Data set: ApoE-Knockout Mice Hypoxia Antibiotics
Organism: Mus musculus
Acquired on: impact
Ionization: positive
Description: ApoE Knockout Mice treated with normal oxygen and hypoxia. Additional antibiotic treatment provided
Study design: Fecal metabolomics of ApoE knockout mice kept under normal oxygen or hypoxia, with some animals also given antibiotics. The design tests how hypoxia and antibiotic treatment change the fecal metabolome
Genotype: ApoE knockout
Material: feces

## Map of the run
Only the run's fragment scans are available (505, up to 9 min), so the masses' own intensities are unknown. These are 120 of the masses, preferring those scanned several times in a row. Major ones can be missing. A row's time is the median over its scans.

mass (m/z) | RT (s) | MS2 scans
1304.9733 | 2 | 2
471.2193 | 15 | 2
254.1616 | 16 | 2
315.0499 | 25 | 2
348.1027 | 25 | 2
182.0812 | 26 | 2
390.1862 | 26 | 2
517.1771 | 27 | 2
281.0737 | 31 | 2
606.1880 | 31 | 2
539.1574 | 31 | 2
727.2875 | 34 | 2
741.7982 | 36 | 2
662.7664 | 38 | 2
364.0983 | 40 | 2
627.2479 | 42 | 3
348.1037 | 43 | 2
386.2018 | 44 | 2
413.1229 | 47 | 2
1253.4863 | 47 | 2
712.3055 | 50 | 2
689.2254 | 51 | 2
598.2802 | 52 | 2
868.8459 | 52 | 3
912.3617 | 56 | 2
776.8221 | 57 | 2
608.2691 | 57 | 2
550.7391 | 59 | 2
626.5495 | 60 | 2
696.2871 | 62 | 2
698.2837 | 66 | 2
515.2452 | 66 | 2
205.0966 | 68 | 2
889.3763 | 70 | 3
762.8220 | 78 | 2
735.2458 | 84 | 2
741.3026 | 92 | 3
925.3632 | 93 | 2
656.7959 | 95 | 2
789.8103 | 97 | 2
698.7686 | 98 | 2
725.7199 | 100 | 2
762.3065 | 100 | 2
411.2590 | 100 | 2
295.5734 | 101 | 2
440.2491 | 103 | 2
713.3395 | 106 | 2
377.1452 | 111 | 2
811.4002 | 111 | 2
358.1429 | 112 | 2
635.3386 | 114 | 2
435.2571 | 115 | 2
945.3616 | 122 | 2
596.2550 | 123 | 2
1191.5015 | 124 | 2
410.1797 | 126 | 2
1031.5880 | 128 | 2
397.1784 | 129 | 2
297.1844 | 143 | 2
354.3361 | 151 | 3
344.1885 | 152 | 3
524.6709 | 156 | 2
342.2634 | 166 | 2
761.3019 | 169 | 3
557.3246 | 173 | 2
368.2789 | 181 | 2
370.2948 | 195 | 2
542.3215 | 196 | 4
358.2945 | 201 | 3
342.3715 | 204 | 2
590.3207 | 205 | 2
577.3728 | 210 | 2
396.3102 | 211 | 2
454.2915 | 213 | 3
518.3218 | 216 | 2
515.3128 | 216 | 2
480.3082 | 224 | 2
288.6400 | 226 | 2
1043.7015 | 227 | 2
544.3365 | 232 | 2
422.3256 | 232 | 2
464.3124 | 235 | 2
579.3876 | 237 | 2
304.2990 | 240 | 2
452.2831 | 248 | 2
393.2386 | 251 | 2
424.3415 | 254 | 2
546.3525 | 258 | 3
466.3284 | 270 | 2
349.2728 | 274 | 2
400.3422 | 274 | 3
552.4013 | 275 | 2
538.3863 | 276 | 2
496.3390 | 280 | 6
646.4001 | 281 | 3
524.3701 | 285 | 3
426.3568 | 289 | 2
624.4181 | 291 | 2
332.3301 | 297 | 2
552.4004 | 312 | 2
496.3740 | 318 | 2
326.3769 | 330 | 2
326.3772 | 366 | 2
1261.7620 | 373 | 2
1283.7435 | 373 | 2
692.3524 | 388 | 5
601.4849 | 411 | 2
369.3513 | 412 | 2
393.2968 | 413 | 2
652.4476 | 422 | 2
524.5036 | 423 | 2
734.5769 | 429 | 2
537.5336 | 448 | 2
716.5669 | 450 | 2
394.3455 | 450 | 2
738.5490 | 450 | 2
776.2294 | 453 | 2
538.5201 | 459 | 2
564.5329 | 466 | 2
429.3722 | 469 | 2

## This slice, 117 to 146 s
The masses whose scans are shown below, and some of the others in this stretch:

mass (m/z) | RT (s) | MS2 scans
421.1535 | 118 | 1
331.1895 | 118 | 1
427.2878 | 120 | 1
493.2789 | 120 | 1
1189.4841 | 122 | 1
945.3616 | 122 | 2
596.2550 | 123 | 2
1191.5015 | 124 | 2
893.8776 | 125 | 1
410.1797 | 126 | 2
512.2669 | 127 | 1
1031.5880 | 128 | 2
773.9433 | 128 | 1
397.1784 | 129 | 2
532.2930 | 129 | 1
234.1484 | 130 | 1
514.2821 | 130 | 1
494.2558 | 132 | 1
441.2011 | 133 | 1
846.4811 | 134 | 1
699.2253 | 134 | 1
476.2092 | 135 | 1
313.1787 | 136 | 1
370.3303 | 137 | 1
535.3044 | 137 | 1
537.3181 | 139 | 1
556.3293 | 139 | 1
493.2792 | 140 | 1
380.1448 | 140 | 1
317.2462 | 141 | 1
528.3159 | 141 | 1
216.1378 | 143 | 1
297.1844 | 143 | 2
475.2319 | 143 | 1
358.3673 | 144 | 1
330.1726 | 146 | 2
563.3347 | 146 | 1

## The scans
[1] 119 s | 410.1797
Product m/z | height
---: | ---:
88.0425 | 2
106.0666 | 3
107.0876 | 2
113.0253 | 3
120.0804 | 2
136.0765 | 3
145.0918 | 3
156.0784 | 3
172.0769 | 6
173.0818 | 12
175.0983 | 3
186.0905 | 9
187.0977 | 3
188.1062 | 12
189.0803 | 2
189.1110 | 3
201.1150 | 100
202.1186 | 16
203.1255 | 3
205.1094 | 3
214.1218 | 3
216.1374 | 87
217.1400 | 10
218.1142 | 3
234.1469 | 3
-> Best ion formula, uncertain: C20H28NO8+. A better scan would help confirm this. Estimated probability 0.70.

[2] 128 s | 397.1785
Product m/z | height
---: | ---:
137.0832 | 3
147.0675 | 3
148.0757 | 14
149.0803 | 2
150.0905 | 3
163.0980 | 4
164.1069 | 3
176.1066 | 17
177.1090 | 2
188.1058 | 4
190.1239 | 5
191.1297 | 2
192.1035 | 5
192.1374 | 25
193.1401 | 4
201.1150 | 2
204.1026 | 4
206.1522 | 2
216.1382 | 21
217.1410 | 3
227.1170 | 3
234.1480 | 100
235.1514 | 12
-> Assigned ions: 234.1480 C14H20NO2+, 192.1374 C12H18NO+. Best ion formula, uncertain: C19H29N2O5S+. Estimated probability 0.56.

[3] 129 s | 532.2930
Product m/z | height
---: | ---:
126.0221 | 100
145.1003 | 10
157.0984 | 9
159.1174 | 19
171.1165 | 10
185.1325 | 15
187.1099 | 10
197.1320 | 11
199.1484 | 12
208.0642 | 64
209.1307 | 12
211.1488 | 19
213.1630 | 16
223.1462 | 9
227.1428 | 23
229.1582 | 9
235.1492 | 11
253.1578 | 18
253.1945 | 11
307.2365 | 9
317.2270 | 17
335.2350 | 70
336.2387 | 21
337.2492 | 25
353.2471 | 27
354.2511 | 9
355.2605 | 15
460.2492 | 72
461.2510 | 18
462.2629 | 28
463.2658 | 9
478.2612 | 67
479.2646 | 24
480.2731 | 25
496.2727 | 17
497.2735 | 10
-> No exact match. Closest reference: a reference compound, CC(CCC(=O)NCCS(=O)(=O)O)C1CCC2C3C(O)CC4CC(=O)CCC4(C)C3CC(O)C12C ([M+H]+ 514.2833), shifted by +18.0106 (+H2O). (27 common, 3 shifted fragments) Ion formula C26H46NO8S+. The scaffold is a hypothesis.

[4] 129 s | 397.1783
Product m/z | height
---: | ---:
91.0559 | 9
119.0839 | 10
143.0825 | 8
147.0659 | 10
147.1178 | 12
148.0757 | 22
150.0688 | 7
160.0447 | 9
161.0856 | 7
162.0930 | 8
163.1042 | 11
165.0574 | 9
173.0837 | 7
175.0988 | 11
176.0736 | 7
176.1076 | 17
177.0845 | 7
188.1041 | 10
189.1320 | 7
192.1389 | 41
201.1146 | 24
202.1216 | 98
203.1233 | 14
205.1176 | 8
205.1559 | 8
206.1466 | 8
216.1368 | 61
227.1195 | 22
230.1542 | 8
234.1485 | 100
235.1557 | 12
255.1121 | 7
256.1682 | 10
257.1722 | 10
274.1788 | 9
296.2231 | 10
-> Likely formula C19H28N2O5S ([M+H]+, ion C19H29N2O5S+). A better scan would help confirm this. Estimated probability 0.75.

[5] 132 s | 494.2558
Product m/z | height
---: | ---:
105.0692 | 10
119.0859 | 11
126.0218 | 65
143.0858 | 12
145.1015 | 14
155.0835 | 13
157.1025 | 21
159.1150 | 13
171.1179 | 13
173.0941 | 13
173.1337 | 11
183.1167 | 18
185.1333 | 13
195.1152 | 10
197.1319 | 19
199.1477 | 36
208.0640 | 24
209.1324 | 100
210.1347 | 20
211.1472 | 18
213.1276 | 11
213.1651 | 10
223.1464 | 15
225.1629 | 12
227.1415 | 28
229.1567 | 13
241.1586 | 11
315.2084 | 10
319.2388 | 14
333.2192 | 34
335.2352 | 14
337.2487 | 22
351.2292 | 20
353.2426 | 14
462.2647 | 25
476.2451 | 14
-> Best ion formula, uncertain: C26H40NO6S+. Estimated probability 0.71. Likely class: Steroids and steroid derivatives.

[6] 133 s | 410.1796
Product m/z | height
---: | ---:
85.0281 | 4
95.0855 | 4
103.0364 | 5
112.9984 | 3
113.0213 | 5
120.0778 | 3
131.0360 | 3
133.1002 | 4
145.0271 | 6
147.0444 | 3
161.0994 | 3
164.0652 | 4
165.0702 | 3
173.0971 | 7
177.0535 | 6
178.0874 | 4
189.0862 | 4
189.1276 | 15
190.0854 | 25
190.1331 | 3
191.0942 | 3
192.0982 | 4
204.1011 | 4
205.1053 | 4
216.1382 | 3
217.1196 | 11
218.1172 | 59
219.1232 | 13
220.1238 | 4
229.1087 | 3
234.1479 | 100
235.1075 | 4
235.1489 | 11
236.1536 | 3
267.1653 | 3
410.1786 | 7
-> Best ion formula, uncertain: C20H28NO8+. A better scan would help confirm this. Estimated probability 0.73.

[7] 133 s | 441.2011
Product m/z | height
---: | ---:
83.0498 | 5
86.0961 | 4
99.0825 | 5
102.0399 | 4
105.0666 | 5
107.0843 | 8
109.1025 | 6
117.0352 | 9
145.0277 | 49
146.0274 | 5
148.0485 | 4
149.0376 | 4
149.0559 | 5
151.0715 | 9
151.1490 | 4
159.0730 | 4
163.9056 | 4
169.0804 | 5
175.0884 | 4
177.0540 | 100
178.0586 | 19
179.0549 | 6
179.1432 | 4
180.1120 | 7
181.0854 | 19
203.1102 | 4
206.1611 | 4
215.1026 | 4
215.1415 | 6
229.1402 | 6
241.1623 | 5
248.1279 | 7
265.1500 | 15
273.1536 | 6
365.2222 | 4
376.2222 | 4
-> Tentatively Diferuloyl putrescine, COc1cc(C=CC(=O)NCCCCNC(=O)C=Cc2ccc(O)c(OC)c2)ccc1O or a related isomer (C24H28N2O6, [M+H]+). Estimated probability 0.66. Likely class: Cinnamic acids and derivatives.
Chance of each structure for C24H28N2O6 [M+H]+: Diferuloyl putrescine, COc1cc(C=CC(=O)NCCCCNC(=O)C=Cc2ccc(O)c(OC)c2)ccc1O: 37% | none of these: 63%

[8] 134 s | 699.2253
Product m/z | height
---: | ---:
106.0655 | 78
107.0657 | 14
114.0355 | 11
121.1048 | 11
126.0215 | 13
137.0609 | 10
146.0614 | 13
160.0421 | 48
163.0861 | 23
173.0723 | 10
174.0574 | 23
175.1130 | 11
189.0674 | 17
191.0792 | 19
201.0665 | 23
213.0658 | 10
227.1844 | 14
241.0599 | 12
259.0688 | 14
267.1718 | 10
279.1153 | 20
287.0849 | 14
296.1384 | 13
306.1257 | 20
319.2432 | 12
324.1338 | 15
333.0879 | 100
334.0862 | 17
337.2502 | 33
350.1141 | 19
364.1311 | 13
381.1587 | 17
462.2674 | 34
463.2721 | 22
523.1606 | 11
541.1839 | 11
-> Likely formula C32H38N6O8S2 ([M+H]+, ion C32H39N6O8S2+). Estimated probability 0.90.
Chance of each structure: CC1(C)SC(C(NC(=O)C(N)c2ccccc2)C(=O)NC(C(=O)NC2C(=O)N3C2SC(C)(C)C3C(=O)O)c2ccccc2)NC1C(=O)O as [M+H]+: 45% | Ampicillin, CC1(C)SC2C(NC(=O)C(N)c3ccccc3)C(=O)N2C1C(=O)O as [2M+H]+: 20% | none of these: 35%

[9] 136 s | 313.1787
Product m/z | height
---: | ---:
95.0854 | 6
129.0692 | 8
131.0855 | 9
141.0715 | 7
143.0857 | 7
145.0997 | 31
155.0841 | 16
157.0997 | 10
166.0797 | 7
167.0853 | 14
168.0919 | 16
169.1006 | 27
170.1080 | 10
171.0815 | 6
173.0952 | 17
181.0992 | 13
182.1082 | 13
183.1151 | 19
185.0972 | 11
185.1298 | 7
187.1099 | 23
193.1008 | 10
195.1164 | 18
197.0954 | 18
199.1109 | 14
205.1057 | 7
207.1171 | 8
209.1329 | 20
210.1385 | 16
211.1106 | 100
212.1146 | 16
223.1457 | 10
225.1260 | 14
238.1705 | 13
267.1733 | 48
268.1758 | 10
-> Fragments: 267.1733 C19H23O+, 211.1106 C15H15O+, 169.1006 C13H13+. Likely formula C20H24O3 ([M+H]+, ion C20H25O3+). Estimated probability 0.86.
Chance of each structure for C20H24O3 [M+H]+: CCc1c(C)ccc2c1C(=O)CC1C3(C)CCCC21COC3=O: 26% | C=C(C)c1ccc2c(c1)C(=O)CC1C(C)(C(=O)O)CCCC21C (in silico): 8% | CCc1c(C)ccc2c1C(=O)CC1C3(C)CCCC21OCC3=O: 4% | none of these: 62%

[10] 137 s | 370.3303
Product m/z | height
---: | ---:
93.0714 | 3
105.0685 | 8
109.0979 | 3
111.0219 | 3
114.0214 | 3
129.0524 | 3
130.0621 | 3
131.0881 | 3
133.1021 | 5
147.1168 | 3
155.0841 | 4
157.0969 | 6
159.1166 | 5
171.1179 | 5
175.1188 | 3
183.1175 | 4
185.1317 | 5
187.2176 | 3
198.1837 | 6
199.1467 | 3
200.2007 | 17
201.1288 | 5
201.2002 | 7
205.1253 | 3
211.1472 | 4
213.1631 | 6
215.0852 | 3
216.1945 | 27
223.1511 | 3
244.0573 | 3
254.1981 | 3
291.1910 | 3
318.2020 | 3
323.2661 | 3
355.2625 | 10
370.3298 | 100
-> Assigned ions: 216.1945 C12H26NO2+, 200.2007 C12H26NO+. Best ion formula, uncertain: C22H44NO3+.

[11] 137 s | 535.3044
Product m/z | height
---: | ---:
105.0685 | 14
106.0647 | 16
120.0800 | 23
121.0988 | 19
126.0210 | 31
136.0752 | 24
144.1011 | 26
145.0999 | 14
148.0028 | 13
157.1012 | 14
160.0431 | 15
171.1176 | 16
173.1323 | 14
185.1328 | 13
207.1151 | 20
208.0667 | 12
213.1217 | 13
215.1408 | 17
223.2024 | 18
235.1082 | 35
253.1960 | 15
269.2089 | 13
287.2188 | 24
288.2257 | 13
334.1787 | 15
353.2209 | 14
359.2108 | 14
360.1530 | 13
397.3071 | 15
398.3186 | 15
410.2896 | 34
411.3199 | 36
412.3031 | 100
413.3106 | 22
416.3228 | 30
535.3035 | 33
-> Best ion formula, uncertain: C25H47N2O8S+. A better scan would help confirm this. Estimated probability 0.73.
Chance of each structure for C25H46N2O8S [M+H]+: C[N+](C)(C)CC(CC(=O)[O-])OC(=O)CCCCCCCC=CCCCCCC(=O)NCCS(=O)(=O)O (in silico): 13% | none of these: 87%

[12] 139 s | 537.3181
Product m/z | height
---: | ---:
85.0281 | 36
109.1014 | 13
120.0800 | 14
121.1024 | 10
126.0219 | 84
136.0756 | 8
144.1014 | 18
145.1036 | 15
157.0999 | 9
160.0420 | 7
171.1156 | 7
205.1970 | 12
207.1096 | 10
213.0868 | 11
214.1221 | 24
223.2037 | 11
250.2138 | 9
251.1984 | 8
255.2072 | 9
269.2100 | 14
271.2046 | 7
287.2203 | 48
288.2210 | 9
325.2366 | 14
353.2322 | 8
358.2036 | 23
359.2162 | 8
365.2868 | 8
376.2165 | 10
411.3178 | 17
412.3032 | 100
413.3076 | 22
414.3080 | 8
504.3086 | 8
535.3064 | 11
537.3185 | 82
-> Peaks explained: 287.2203 C16H31O4+, 214.1221 C14H16NO+, 126.0219 C2H8NO3S+, 85.0281 C4H5O2+. Likely formula C25H48N2O8S ([M+H]+, ion C25H49N2O8S+). Estimated probability 0.90. Likely class: Fatty Acyls.
Chance of each structure for C25H48N2O8S [M+H]+: C[N+](C)(C)CC(CC(=O)[O-])OC(=O)CCCCCCCCCCCCCCC(=O)NCCS(=O)(=O)O (in silico): 22% | none of these: 78%

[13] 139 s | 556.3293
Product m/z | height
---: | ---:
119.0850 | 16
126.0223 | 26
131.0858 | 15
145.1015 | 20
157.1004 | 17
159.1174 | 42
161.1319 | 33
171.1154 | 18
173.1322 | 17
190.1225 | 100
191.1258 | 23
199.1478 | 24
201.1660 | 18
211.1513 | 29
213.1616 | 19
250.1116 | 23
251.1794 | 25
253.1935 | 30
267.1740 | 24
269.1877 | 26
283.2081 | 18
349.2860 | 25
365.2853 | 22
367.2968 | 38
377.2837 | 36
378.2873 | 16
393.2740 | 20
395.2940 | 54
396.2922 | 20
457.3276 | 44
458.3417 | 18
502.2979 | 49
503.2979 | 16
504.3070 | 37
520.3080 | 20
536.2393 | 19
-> Best ion formula, uncertain: C29H50NO7S+. Estimated probability 0.80. Likely class: Steroids and steroid derivatives.

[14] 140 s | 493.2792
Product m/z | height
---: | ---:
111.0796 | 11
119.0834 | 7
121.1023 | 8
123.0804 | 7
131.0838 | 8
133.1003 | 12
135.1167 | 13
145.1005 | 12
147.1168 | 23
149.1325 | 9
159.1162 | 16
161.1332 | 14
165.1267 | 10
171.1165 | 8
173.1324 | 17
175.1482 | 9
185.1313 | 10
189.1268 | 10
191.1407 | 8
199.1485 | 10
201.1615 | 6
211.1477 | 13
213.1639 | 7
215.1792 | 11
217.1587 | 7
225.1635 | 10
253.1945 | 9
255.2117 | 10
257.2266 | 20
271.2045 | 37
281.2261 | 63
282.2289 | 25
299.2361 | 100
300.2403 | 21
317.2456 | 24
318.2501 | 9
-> Peaks explained: 299.2361 C21H31O+, 281.2261 C21H29+, 271.2045 C19H27O+, 147.1168 C11H15+. Best ion formula, uncertain: C27H41O8+. Estimated probability 0.73. Likely class: Steroids and steroid derivatives.
Chance of each structure: CC(=O)C1CCC2C3CC=C4CC(OC5OC(C(=O)O)C(O)C(O)C5O)CCC4(C)C3CCC12C as [M+H]+ (in silico): 9% | 17alpha-hydroxypregnanolone glucuronide, CC(=O)C1(O)CCC2C3CCC4CC(OC5OC(C(=O)O)C(O)C(O)C5O)CCC4(C)C3CCC21C as [M+H-H2O]+: 3% | none of these: 88%

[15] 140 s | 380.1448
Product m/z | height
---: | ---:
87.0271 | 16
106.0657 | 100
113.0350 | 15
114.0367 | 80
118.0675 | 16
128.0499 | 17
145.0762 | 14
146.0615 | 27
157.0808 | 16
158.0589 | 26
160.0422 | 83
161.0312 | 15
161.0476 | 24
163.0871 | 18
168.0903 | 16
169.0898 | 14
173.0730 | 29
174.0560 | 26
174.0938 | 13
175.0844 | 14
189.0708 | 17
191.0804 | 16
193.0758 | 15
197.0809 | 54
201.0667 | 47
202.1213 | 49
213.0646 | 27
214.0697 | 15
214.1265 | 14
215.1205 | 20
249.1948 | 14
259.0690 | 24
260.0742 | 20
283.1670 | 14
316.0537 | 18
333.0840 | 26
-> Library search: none. No confident formula. By mass alone: 145.0762 C9H9N2+, 128.0499 C9H6N+.

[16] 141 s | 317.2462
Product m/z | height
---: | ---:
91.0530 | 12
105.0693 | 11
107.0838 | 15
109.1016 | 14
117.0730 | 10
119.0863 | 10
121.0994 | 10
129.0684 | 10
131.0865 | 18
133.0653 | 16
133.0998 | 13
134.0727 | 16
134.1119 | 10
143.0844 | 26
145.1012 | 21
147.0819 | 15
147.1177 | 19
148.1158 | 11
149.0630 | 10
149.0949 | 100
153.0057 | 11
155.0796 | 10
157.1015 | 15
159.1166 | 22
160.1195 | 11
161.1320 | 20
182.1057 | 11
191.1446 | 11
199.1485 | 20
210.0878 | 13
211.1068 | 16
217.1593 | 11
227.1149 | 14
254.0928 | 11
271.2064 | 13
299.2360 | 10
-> Fragments: 199.1485 C15H19+, 161.1320 C12H17+, 159.1166 C12H15+, 149.0949 C10H13O+, 145.1012 C11H13+, 143.0844 C11H11+. Best ion formula, uncertain: C21H33O2+. Estimated probability 0.79.
Chance of each structure for C21H32O2 [M+H]+: C=C1CCC(C)(O)C2(C)CCC3C(=C(C)C)C(=O)CC3(C)CC12: 10% | 5beta-pregnan-3,20-dione, CC(=O)C1CCC2C3CCC4CC(=O)CCC4(C)C3CCC12C: 5% | pregnenolone, CC(=O)C1CCC2C3CC=C4CC(O)CCC4(C)C3CCC12C: 3% | none of these: 82%

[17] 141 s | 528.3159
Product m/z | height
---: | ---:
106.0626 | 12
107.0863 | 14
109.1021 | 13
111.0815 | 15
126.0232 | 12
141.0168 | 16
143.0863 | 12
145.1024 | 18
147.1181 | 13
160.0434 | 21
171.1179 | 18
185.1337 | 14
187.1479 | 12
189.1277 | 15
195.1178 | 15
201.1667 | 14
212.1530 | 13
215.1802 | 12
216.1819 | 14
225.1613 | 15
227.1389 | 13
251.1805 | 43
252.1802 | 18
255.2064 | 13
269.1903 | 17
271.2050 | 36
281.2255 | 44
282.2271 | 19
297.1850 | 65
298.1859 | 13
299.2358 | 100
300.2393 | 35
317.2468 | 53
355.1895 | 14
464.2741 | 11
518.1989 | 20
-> Peaks explained: 317.2468 C21H33O2+, 299.2358 C21H31O+, 281.2255 C21H29+, 271.2050 C19H27O+. Best ion formula, uncertain: C27H46NO9+.

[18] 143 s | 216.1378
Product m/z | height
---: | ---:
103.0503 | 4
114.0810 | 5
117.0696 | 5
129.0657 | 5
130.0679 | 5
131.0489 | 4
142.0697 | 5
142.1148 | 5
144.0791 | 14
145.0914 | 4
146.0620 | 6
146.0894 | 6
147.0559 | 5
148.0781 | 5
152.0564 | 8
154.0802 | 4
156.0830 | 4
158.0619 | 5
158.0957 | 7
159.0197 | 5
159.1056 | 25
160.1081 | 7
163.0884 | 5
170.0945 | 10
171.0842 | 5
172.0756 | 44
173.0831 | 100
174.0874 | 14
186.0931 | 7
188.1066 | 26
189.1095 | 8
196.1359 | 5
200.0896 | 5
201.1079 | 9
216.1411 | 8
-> Likely formula C14H17NO ([M+H]+, ion C14H18NO+). A better scan would help confirm this. Estimated probability 0.75.

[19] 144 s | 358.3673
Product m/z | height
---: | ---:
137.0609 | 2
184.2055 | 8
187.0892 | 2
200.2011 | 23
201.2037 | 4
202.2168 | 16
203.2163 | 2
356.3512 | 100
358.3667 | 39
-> Likely formula C22H48NO2 ([M]+, ion C22H48NO2+).

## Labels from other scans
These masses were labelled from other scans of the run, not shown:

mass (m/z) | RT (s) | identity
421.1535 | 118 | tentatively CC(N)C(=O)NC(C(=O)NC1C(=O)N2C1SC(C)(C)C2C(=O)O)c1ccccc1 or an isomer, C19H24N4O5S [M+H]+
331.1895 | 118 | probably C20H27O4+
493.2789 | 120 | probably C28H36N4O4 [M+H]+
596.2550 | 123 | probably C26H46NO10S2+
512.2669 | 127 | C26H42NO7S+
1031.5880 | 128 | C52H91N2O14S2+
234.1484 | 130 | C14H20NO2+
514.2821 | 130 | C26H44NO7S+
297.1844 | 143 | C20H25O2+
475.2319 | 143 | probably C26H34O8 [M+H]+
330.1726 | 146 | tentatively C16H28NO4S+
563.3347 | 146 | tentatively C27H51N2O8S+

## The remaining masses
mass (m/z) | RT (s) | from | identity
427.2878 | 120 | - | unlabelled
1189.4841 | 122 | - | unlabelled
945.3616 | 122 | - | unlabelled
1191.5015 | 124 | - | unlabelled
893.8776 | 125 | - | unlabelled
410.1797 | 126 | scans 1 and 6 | tentatively C20H28NO8+
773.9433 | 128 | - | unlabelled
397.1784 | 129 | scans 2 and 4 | probably C19H28N2O5S [M+H]+
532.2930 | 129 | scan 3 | C26H46NO8S+
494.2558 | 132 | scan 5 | tentatively C26H40NO6S+
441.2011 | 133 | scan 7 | tentatively Diferuloyl putrescine or an isomer, C24H28N2O6 [M+H]+
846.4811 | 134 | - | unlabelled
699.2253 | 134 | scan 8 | probably C32H38N6O8S2 [M+H]+
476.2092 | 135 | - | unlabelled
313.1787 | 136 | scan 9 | probably C20H24O3 [M+H]+
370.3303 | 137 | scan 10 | tentatively C22H44NO3+
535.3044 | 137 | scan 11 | tentatively C25H47N2O8S+
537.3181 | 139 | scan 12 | probably C25H48N2O8S [M+H]+
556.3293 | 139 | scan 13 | tentatively C29H50NO7S+
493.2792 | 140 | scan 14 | tentatively C27H41O8+
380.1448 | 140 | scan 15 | unlabelled
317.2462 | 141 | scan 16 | tentatively C21H33O2+
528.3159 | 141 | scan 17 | tentatively C27H46NO9+
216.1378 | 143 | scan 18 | probably C14H17NO [M+H]+
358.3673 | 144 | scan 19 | probably C22H48NO2 [M]+